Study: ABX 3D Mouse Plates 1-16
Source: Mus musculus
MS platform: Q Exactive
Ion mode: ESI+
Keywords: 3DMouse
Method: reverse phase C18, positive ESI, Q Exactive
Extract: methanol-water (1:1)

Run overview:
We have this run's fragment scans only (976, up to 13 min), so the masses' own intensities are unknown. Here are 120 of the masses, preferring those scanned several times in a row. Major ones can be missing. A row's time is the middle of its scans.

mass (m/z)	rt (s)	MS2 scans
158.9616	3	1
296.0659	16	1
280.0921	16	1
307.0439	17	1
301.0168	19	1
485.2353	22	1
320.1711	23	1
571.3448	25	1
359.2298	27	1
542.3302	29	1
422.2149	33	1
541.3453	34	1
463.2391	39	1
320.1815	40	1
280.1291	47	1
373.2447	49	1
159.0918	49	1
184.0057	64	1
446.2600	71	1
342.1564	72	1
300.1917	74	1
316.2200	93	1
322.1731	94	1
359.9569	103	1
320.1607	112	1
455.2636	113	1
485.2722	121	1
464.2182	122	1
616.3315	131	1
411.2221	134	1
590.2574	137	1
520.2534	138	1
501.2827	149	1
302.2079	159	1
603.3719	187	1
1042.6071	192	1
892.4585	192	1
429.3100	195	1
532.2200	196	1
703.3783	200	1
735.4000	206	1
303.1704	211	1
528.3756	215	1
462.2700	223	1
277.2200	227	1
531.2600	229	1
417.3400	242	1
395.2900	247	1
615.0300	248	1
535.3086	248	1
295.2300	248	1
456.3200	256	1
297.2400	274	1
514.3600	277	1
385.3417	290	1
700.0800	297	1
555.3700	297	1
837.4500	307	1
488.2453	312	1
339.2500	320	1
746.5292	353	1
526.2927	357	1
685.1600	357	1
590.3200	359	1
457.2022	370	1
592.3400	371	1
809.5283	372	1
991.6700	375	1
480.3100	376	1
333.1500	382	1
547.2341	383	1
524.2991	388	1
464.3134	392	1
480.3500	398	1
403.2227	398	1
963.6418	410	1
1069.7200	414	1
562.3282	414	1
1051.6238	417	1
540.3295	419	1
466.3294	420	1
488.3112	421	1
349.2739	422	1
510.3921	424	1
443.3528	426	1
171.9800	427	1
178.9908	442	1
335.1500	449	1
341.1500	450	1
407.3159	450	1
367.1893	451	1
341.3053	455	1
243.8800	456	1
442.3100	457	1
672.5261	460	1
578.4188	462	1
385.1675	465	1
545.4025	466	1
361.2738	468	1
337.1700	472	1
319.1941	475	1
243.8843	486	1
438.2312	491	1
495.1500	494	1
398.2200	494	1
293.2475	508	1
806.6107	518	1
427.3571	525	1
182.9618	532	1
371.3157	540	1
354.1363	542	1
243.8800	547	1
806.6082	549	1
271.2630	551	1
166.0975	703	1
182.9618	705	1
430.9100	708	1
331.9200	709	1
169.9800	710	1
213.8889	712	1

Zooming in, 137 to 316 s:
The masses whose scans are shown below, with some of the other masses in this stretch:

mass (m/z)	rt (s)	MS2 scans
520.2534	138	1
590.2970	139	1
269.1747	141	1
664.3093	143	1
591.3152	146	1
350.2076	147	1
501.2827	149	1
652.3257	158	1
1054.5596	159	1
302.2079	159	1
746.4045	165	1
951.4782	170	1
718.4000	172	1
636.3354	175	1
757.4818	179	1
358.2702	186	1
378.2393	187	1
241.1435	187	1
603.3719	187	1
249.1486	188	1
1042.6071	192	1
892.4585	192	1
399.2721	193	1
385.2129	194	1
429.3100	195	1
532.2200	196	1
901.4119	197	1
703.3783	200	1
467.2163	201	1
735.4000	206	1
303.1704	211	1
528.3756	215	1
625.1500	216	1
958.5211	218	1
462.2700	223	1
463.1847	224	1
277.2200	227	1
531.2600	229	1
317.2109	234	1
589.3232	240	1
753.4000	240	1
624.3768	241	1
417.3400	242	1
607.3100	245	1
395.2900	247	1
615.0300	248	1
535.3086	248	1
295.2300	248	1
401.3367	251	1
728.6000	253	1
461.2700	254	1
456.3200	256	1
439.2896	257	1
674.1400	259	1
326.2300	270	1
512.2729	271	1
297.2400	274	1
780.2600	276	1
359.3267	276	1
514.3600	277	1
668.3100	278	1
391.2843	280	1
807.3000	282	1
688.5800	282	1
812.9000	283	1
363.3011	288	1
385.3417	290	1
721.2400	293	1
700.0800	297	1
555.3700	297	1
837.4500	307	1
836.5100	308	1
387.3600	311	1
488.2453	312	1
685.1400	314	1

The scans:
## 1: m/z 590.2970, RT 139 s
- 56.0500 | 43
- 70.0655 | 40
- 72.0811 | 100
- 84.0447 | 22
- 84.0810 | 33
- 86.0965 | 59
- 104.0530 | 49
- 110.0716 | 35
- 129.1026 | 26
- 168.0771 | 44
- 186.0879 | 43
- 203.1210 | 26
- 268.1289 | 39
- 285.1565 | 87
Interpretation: Fragments with one fitting formula: 168.0771 C7H10N3O2+, 129.1026 C6H13N2O+, 110.0716 C5H8N3+, 86.0965 C5H12N+, 84.0810 C5H10N+, 84.0447 C4H6NO+, 72.0811 C4H10N+, 70.0655 C4H8N+, 56.0500 C3H6N+. No confident formula. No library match.

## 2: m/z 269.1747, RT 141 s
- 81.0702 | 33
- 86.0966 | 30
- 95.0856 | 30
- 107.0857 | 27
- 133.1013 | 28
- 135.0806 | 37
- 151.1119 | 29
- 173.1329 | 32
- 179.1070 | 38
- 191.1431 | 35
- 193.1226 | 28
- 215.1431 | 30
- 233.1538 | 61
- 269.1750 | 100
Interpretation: Losses from the precursor: 2 H2O to 233.1538, 3 H2O to 215.1431. Fragments with one fitting formula: 151.1119 C10H15O+, 135.0806 C9H11O+, 133.1013 C10H13+, 107.0857 C8H11+, 95.0856 C7H11+, 86.0966 C5H12N+, 81.0702 C6H9+. No confident formula. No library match.

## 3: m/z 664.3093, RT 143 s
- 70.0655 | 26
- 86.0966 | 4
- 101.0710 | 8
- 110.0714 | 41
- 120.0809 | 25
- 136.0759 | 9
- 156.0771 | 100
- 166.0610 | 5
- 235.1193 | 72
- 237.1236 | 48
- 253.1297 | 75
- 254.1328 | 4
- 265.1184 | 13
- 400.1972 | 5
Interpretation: Likely formula C33H41N7O8 ([M+H]+, ion C33H42N7O8+).
Peak formulas, by exact mass: 265.1184: C13H17N2O4+; 253.1297: C11H17N4O3+; 237.1236: C12H17N2O3+; 235.1193: C11H15N4O2+; 166.0610: C7H8N3O2+; 156.0771: C6H10N3O2+; 136.0759: C8H10NO+; 120.0809: C8H10N+; 110.0714: C5H8N3+; 101.0710: C4H9N2O+; 86.0966: C5H12N+; 70.0655: C4H8N+
Ranked candidates for C33H41N7O8 [M+H]+: CC(O)C(N)C(=O)NC(Cc1ccc(O)cc1)C(=O)NC(Cc1ccccc1)C(=O)N1CCCC1C(=O)NC(Cc1cnc[nH]1)C(=O)O (in silico) (0.21); something else (0.79)

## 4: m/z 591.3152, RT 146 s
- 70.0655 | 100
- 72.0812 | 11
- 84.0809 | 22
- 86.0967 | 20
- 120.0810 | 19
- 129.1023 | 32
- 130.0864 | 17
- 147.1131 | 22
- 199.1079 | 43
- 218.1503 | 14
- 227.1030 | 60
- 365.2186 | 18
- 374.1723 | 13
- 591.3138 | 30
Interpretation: Likely formula C28H42N6O8 ([M+H]+, ion C28H43N6O8+).
Peak formulas, by exact mass: 591.3138: C28H43N6O8+ (precursor); 374.1723: C19H24N3O5+; 227.1030: C10H15N2O4+; 218.1503: C9H20N3O3+; 199.1079: C9H15N2O3+; 147.1131: C6H15N2O2+; 130.0864: C6H12NO2+; 129.1023: C6H13N2O+; 120.0810: C8H10N+; 86.0967: C5H12N+; 84.0809: C5H10N+; 72.0812: C4H10N+; 70.0655: C4H8N+
Ranked candidates for C28H42N6O8 [M+H]+: CC(NC(=O)C(Cc1ccccc1)NC(=O)C(CCC(=O)O)NC(=O)C1CCCN1)C(=O)NC(CCCCN)C(=O)O (in silico) (0.22); something else (0.78)

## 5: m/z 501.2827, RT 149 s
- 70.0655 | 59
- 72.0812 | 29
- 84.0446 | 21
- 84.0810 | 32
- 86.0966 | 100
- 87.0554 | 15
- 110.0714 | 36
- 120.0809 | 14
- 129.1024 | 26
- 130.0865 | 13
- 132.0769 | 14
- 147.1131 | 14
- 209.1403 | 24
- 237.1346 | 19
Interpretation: Fragments with one fitting formula: 147.1131 C6H15N2O2+, 130.0865 C6H12NO2+, 129.1024 C6H13N2O+, 120.0809 C8H10N+, 110.0714 C5H8N3+, 87.0554 C3H7N2O+, 86.0966 C5H12N+, 84.0810 C5H10N+, 84.0446 C4H6NO+, 72.0812 C4H10N+, 70.0655 C4H8N+. No confident formula. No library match.

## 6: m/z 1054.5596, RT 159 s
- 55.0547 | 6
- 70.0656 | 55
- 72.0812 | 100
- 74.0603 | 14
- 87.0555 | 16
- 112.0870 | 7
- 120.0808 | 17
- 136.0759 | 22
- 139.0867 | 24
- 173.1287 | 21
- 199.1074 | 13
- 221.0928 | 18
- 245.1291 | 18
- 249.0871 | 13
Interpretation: Fragments with one fitting formula: 173.1287 C8H17N2O2+, 139.0867 C7H11N2O+, 136.0759 C8H10NO+, 120.0808 C8H10N+, 112.0870 C5H10N3+, 87.0555 C3H7N2O+, 74.0603 C3H8NO+, 72.0812 C4H10N+, 70.0656 C4H8N+, 55.0547 C4H7+. No confident formula. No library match.

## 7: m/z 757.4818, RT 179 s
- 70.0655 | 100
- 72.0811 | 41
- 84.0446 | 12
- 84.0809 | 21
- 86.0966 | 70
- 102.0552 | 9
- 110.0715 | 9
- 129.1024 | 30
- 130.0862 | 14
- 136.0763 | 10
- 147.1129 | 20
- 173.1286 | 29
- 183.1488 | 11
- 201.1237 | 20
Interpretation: Fragments with one fitting formula: 173.1286 C8H17N2O2+, 147.1129 C6H15N2O2+, 136.0763 C8H10NO+, 130.0862 C6H12NO2+, 129.1024 C6H13N2O+, 110.0715 C5H8N3+, 102.0552 C4H8NO2+, 86.0966 C5H12N+, 84.0809 C5H10N+, 84.0446 C4H6NO+, 72.0811 C4H10N+, 70.0655 C4H8N+. No confident formula. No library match.

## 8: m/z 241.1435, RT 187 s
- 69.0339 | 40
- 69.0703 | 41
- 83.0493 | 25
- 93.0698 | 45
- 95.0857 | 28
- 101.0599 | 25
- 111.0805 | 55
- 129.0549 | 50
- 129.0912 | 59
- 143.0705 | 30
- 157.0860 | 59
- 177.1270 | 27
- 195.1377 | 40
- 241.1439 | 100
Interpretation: Likely formula C13H20O4 ([M+H]+, ion C13H21O4+).
Peak formulas, by exact mass: 241.1439: C13H21O4+ (precursor); 195.1377: C12H19O2+; 177.1270: C12H17O+; 157.0860: C8H13O3+; 143.0705: C7H11O3+; 129.0912: C7H13O2+; 129.0549: C6H9O3+; 111.0805: C7H11O+; 101.0599: C5H9O2+; 95.0857: C7H11+; 93.0698: C7H9+; 83.0493: C5H7O+; 69.0703: C5H9+; 69.0339: C4H5O+

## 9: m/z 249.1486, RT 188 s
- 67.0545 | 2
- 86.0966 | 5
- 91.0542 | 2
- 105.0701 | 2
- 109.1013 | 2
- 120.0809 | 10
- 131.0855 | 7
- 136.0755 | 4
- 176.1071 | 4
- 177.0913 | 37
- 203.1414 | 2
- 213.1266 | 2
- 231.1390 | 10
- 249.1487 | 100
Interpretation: Losses from the precursor: H2O to 231.1390. Fragments with one fitting formula: 131.0855 C10H11+, 109.1013 C8H13+, 105.0701 C8H9+, 91.0542 C7H7+, 86.0966 C5H12N+, 67.0545 C5H7+. No confident formula. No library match.

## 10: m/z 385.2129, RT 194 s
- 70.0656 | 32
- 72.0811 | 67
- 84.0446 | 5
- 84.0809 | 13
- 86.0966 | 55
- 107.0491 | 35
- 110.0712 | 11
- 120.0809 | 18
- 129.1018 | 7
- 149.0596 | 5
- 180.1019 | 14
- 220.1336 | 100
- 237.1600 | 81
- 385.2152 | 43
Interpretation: Composition C22H29N2O4+; not identified further.
Peak formulas, by exact mass: 385.2152: C22H29N2O4+ (precursor); 237.1600: C13H21N2O2+; 220.1336: C13H18NO2+; 180.1019: C10H14NO2+; 149.0596: C9H9O2+; 129.1018: C6H13N2O+; 120.0809: C8H10N+; 107.0491: C7H7O+; 86.0966: C5H12N+; 84.0809: C5H10N+; 84.0446: C4H6NO+; 72.0811: C4H10N+; 70.0656: C4H8N+

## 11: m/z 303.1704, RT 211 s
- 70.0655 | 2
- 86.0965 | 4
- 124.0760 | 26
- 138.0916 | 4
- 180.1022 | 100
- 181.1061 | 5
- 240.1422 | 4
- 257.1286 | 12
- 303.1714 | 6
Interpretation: Best ion formula, uncertain: C17H23N2O3+.
Peak formulas, by exact mass: 303.1714: C17H23N2O3+ (precursor); 257.1286: C15H17N2O2+; 180.1022: C10H14NO2+; 138.0916: C8H12NO+; 124.0760: C7H10NO+

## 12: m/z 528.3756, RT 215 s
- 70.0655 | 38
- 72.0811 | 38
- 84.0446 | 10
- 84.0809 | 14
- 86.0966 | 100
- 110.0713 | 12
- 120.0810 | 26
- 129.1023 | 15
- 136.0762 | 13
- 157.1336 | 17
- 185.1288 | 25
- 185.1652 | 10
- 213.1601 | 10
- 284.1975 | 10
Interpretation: Likely formula C26H49N5O6 ([M+H]+, ion C26H50N5O6+).
Peak formulas, by exact mass: 284.1975: C14H26N3O3+; 213.1601: C11H21N2O2+; 185.1652: C10H21N2O+; 185.1288: C9H17N2O2+; 157.1336: C8H17N2O+; 136.0762: C8H10NO+; 129.1023: C6H13N2O+; 120.0810: C8H10N+; 110.0713: C5H8N3+; 86.0966: C5H12N+; 84.0809: C5H10N+; 84.0446: C4H6NO+; 72.0811: C4H10N+; 70.0655: C4H8N+

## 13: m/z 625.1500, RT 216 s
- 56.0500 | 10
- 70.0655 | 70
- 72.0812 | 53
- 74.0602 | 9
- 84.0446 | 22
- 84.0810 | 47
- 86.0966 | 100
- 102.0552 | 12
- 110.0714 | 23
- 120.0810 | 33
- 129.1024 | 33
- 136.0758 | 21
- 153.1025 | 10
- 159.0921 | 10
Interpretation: Fragments with one fitting formula: 159.0921 C10H11N2+, 153.1025 C8H13N2O+, 136.0758 C8H10NO+, 129.1024 C6H13N2O+, 120.0810 C8H10N+, 110.0714 C5H8N3+, 102.0552 C4H8NO2+, 86.0966 C5H12N+, 84.0810 C5H10N+, 84.0446 C4H6NO+, 74.0602 C3H8NO+, 72.0812 C4H10N+, 70.0655 C4H8N+, 56.0500 C3H6N+. No confident formula. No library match.

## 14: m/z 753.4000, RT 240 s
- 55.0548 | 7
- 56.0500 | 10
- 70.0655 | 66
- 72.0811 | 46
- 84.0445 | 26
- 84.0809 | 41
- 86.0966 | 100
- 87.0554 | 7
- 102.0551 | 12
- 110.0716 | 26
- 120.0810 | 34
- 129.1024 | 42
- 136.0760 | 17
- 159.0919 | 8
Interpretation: Fragments with one fitting formula: 159.0919 C10H11N2+, 136.0760 C8H10NO+, 129.1024 C6H13N2O+, 120.0810 C8H10N+, 110.0716 C5H8N3+, 102.0551 C4H8NO2+, 87.0554 C3H7N2O+, 86.0966 C5H12N+, 84.0809 C5H10N+, 84.0445 C4H6NO+, 72.0811 C4H10N+, 70.0655 C4H8N+, 56.0500 C3H6N+, 55.0548 C4H7+. No confident formula. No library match.

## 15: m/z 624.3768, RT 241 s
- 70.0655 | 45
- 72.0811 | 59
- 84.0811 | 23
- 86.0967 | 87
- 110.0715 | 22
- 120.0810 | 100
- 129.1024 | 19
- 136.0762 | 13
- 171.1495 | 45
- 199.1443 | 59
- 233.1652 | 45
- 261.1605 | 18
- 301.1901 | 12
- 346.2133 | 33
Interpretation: Likely formula C34H49N5O6 ([M+H]+, ion C34H50N5O6+).
Peak formulas, by exact mass: 346.2133: C19H28N3O3+; 301.1901: C16H23N5O+•; 261.1605: C15H21N2O2+; 233.1652: C14H21N2O+; 199.1443: C10H19N2O2+; 171.1495: C9H19N2O+; 136.0762: C8H10NO+; 129.1024: C6H13N2O+; 120.0810: C8H10N+; 110.0715: C5H8N3+; 86.0967: C5H12N+; 84.0811: C5H10N+; 72.0811: C4H10N+; 70.0655: C4H8N+
Ranked candidates for C34H49N5O6 [M+H]+: CCC(C)C(NC(=O)C(Cc1ccccc1)NC(=O)C(NC(=O)C(N)C(C)C)C(C)C)C(=O)NC(Cc1ccccc1)C(=O)O (in silico) (0.18); something else (0.82)

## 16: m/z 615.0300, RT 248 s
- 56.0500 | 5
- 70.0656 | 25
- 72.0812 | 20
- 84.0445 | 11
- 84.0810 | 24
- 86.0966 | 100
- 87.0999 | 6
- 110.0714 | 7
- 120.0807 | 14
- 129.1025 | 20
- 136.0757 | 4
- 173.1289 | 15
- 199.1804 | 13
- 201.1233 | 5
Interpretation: Fragments with one fitting formula: 173.1289 C8H17N2O2+, 129.1025 C6H13N2O+, 120.0807 C8H10N+, 110.0714 C5H8N3+, 86.0966 C5H12N+, 84.0810 C5H10N+, 84.0445 C4H6NO+, 72.0812 C4H10N+, 70.0656 C4H8N+, 56.0500 C3H6N+. No confident formula. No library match.

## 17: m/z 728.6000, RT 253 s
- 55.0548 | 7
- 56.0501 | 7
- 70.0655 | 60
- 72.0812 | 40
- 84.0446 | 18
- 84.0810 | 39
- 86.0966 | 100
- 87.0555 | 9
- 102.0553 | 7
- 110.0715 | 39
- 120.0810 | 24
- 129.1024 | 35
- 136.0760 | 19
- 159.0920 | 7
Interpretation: Fragments with one fitting formula: 159.0920 C10H11N2+, 136.0760 C8H10NO+, 129.1024 C6H13N2O+, 120.0810 C8H10N+, 110.0715 C5H8N3+, 102.0553 C4H8NO2+, 87.0555 C3H7N2O+, 86.0966 C5H12N+, 84.0810 C5H10N+, 84.0446 C4H6NO+, 72.0812 C4H10N+, 70.0655 C4H8N+, 56.0501 C3H6N+, 55.0548 C4H7+. No confident formula. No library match.

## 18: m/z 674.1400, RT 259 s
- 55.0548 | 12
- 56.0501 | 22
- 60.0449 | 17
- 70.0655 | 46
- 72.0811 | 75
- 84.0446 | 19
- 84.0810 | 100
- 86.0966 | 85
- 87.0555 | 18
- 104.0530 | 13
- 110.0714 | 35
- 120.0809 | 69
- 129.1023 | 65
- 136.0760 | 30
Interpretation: Fragments with one fitting formula: 136.0760 C8H10NO+, 129.1023 C6H13N2O+, 120.0809 C8H10N+, 110.0714 C5H8N3+, 87.0555 C3H7N2O+, 86.0966 C5H12N+, 84.0810 C5H10N+, 84.0446 C4H6NO+, 72.0811 C4H10N+, 70.0655 C4H8N+, 60.0449 C2H6NO+, 56.0501 C3H6N+, 55.0548 C4H7+. No confident formula. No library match.

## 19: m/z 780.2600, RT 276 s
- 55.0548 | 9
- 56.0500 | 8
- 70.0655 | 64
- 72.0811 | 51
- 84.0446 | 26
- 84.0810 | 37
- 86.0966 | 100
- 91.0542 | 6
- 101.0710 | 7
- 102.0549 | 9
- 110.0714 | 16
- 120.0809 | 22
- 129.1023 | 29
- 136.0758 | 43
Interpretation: Fragments with one fitting formula: 136.0758 C8H10NO+, 129.1023 C6H13N2O+, 120.0809 C8H10N+, 110.0714 C5H8N3+, 102.0549 C4H8NO2+, 101.0710 C4H9N2O+, 91.0542 C7H7+, 86.0966 C5H12N+, 84.0810 C5H10N+, 84.0446 C4H6NO+, 72.0811 C4H10N+, 70.0655 C4H8N+, 56.0500 C3H6N+, 55.0548 C4H7+. No confident formula. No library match.

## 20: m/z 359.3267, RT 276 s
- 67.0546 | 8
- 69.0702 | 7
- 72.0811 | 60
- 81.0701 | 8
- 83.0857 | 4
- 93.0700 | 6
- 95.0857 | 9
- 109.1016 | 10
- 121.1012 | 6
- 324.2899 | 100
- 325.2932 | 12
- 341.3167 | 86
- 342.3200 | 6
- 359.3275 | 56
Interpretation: Likely formula C20H42N2O3 ([M+H]+, ion C20H43N2O3+).
Peak formulas, by exact mass: 359.3275: C20H43N2O3+ (precursor); 341.3167: C20H41N2O2+; 324.2899: C20H38NO2+; 121.1012: C9H13+; 109.1016: C8H13+; 95.0857: C7H11+; 93.0700: C7H9+; 83.0857: C6H11+; 81.0701: C6H9+; 72.0811: C4H10N+; 69.0702: C5H9+; 67.0546: C5H7+
Ranked candidates for C20H42N2O3 [M+H]+: NCCCCNC(=O)CCCCCCCCC(O)CCCCCCO (in silico) (0.09); NCCCCNC(=O)CCCCCCCC(O)CCCCCCCO (in silico) (0.07); something else (0.84)

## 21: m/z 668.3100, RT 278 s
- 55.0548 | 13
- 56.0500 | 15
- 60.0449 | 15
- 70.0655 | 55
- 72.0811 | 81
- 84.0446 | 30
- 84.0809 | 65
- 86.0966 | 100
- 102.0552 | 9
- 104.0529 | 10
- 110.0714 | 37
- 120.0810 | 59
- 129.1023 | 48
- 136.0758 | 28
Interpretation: Fragments with one fitting formula: 136.0758 C8H10NO+, 129.1023 C6H13N2O+, 120.0810 C8H10N+, 110.0714 C5H8N3+, 102.0552 C4H8NO2+, 86.0966 C5H12N+, 84.0809 C5H10N+, 84.0446 C4H6NO+, 72.0811 C4H10N+, 70.0655 C4H8N+, 60.0449 C2H6NO+, 56.0500 C3H6N+, 55.0548 C4H7+. No confident formula. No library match.

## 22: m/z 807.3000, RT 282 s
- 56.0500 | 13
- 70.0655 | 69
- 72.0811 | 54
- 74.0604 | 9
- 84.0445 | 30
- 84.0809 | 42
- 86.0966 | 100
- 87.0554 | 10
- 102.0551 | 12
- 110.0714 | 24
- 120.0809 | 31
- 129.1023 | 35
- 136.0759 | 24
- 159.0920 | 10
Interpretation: Fragments with one fitting formula: 159.0920 C10H11N2+, 136.0759 C8H10NO+, 129.1023 C6H13N2O+, 120.0809 C8H10N+, 110.0714 C5H8N3+, 102.0551 C4H8NO2+, 87.0554 C3H7N2O+, 86.0966 C5H12N+, 84.0809 C5H10N+, 84.0445 C4H6NO+, 74.0604 C3H8NO+, 72.0811 C4H10N+, 70.0655 C4H8N+, 56.0500 C3H6N+. No confident formula. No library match.

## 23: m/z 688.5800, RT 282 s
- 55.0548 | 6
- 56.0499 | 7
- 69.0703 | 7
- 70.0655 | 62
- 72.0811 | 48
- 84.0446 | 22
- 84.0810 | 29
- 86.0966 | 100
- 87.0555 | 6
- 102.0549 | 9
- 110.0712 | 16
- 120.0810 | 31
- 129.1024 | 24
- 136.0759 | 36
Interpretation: Formula candidates: C42H78N3O2S+, score 0.51. Under C42H78N3O2S+: assigned ions: 136.0759 C8H10NO+, 129.1024 C6H13N2O+, 120.0810 C8H10N+, 110.0712 C5H8N3+, 102.0549 C4H8NO2+, 87.0555 C3H7N2O+, 86.0966 C5H12N+, 84.0810 C5H10N+, 84.0446 C4H6NO+, 72.0811 C4H10N+, 70.0655 C4H8N+, 69.0703 C5H9+, 56.0499 C3H6N+, 55.0548 C4H7+. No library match.

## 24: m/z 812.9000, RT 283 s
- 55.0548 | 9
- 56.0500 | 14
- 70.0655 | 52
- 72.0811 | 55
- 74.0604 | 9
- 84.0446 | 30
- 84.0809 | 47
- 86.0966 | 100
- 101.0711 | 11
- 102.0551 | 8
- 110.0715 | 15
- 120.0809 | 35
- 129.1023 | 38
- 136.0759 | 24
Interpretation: Fragments with one fitting formula: 136.0759 C8H10NO+, 129.1023 C6H13N2O+, 120.0809 C8H10N+, 110.0715 C5H8N3+, 102.0551 C4H8NO2+, 101.0711 C4H9N2O+, 86.0966 C5H12N+, 84.0809 C5H10N+, 84.0446 C4H6NO+, 74.0604 C3H8NO+, 72.0811 C4H10N+, 70.0655 C4H8N+, 56.0500 C3H6N+, 55.0548 C4H7+. No confident formula. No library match.

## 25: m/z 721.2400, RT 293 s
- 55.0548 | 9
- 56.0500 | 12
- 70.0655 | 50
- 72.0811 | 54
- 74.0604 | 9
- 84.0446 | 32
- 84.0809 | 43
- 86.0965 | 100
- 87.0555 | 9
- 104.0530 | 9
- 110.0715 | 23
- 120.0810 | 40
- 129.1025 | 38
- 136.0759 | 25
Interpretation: Fragments with one fitting formula: 136.0759 C8H10NO+, 129.1025 C6H13N2O+, 120.0810 C8H10N+, 110.0715 C5H8N3+, 87.0555 C3H7N2O+, 86.0965 C5H12N+, 84.0809 C5H10N+, 84.0446 C4H6NO+, 74.0604 C3H8NO+, 72.0811 C4H10N+, 70.0655 C4H8N+, 56.0500 C3H6N+, 55.0548 C4H7+. Formula candidates: C28H41N4O18+, score 0.13. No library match.

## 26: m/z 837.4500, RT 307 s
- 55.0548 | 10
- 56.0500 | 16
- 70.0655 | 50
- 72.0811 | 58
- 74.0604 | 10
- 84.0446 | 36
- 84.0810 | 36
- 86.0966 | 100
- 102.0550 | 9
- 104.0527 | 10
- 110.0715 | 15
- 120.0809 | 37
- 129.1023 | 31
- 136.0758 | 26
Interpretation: Fragments with one fitting formula: 136.0758 C8H10NO+, 129.1023 C6H13N2O+, 120.0809 C8H10N+, 110.0715 C5H8N3+, 102.0550 C4H8NO2+, 86.0966 C5H12N+, 84.0810 C5H10N+, 84.0446 C4H6NO+, 74.0604 C3H8NO+, 72.0811 C4H10N+, 70.0655 C4H8N+, 56.0500 C3H6N+, 55.0548 C4H7+. No confident formula. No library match.

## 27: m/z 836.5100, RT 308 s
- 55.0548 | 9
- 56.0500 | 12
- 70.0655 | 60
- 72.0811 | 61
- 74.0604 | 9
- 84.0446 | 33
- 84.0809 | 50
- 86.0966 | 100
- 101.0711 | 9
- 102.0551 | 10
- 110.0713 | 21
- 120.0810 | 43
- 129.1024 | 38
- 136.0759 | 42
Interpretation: Fragments with one fitting formula: 136.0759 C8H10NO+, 129.1024 C6H13N2O+, 120.0810 C8H10N+, 110.0713 C5H8N3+, 102.0551 C4H8NO2+, 101.0711 C4H9N2O+, 86.0966 C5H12N+, 84.0809 C5H10N+, 84.0446 C4H6NO+, 74.0604 C3H8NO+, 72.0811 C4H10N+, 70.0655 C4H8N+, 56.0500 C3H6N+, 55.0548 C4H7+. No confident formula. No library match.

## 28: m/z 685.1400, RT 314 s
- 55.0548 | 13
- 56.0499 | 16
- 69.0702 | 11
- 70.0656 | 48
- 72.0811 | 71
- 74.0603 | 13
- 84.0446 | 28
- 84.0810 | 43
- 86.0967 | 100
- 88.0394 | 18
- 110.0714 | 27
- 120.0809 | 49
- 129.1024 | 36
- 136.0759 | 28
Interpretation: Fragments with one fitting formula: 136.0759 C8H10NO+, 129.1024 C6H13N2O+, 120.0809 C8H10N+, 110.0714 C5H8N3+, 88.0394 C3H6NO2+, 86.0967 C5H12N+, 84.0810 C5H10N+, 84.0446 C4H6NO+, 74.0603 C3H8NO+, 72.0811 C4H10N+, 70.0656 C4H8N+, 69.0702 C5H9+, 56.0499 C3H6N+, 55.0548 C4H7+. No confident formula. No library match.

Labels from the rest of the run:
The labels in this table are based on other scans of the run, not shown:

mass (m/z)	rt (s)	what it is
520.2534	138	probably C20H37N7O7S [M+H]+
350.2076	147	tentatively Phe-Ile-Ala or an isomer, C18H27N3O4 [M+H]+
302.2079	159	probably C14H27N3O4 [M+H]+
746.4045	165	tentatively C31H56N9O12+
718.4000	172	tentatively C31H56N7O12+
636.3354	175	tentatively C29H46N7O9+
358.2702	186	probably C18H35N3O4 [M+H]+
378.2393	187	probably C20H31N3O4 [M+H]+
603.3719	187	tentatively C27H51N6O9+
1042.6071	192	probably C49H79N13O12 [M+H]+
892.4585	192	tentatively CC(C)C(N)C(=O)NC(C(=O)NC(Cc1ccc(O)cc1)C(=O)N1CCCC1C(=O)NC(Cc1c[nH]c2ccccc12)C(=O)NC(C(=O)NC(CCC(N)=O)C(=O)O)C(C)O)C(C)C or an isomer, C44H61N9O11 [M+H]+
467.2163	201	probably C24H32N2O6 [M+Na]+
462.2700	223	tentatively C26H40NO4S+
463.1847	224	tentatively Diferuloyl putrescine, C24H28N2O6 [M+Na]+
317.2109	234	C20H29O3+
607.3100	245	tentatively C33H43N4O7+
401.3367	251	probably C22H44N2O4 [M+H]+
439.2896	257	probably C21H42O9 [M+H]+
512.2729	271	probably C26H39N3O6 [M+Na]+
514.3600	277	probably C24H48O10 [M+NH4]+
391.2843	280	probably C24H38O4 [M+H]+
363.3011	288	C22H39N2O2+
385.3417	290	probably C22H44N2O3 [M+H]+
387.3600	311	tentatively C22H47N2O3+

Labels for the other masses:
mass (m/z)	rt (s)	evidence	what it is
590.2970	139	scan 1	unlabelled
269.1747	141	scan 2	unlabelled
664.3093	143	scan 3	probably C33H41N7O8 [M+H]+
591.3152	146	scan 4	probably C28H42N6O8 [M+H]+
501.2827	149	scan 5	unlabelled
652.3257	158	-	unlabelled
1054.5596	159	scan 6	unlabelled
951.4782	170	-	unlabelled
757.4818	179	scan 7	unlabelled
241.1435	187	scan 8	probably C13H20O4 [M+H]+
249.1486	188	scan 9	unlabelled
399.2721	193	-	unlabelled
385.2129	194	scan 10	C22H29N2O4+
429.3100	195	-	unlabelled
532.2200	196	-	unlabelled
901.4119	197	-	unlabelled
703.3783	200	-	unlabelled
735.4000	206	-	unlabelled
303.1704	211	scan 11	tentatively C17H23N2O3+
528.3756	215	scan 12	probably C26H49N5O6 [M+H]+
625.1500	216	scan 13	unlabelled
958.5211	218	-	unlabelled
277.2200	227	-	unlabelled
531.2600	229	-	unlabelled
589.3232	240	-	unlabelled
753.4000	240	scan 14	unlabelled
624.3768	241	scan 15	probably C34H49N5O6 [M+H]+
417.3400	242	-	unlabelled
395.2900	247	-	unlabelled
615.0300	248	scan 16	unlabelled
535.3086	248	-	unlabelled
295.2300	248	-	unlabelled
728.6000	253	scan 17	unlabelled
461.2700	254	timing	probably [M+Na]+ of the molecule that gives 439.2896 (C21H42O9)
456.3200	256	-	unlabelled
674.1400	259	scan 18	unlabelled
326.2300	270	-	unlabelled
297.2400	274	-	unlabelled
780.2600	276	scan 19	unlabelled
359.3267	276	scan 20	probably C20H42N2O3 [M+H]+
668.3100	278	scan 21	unlabelled
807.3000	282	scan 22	unlabelled
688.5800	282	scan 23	unlabelled
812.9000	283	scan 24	unlabelled
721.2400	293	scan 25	unlabelled
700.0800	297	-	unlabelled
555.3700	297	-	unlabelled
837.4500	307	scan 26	unlabelled
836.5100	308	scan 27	unlabelled
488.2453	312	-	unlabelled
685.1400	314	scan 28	unlabelled

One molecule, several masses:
- At 257 s, 2 masses probably come from one molecule, C21H42O9: 439.2896 [M+H]+ and 461.2700 [M+Na]+.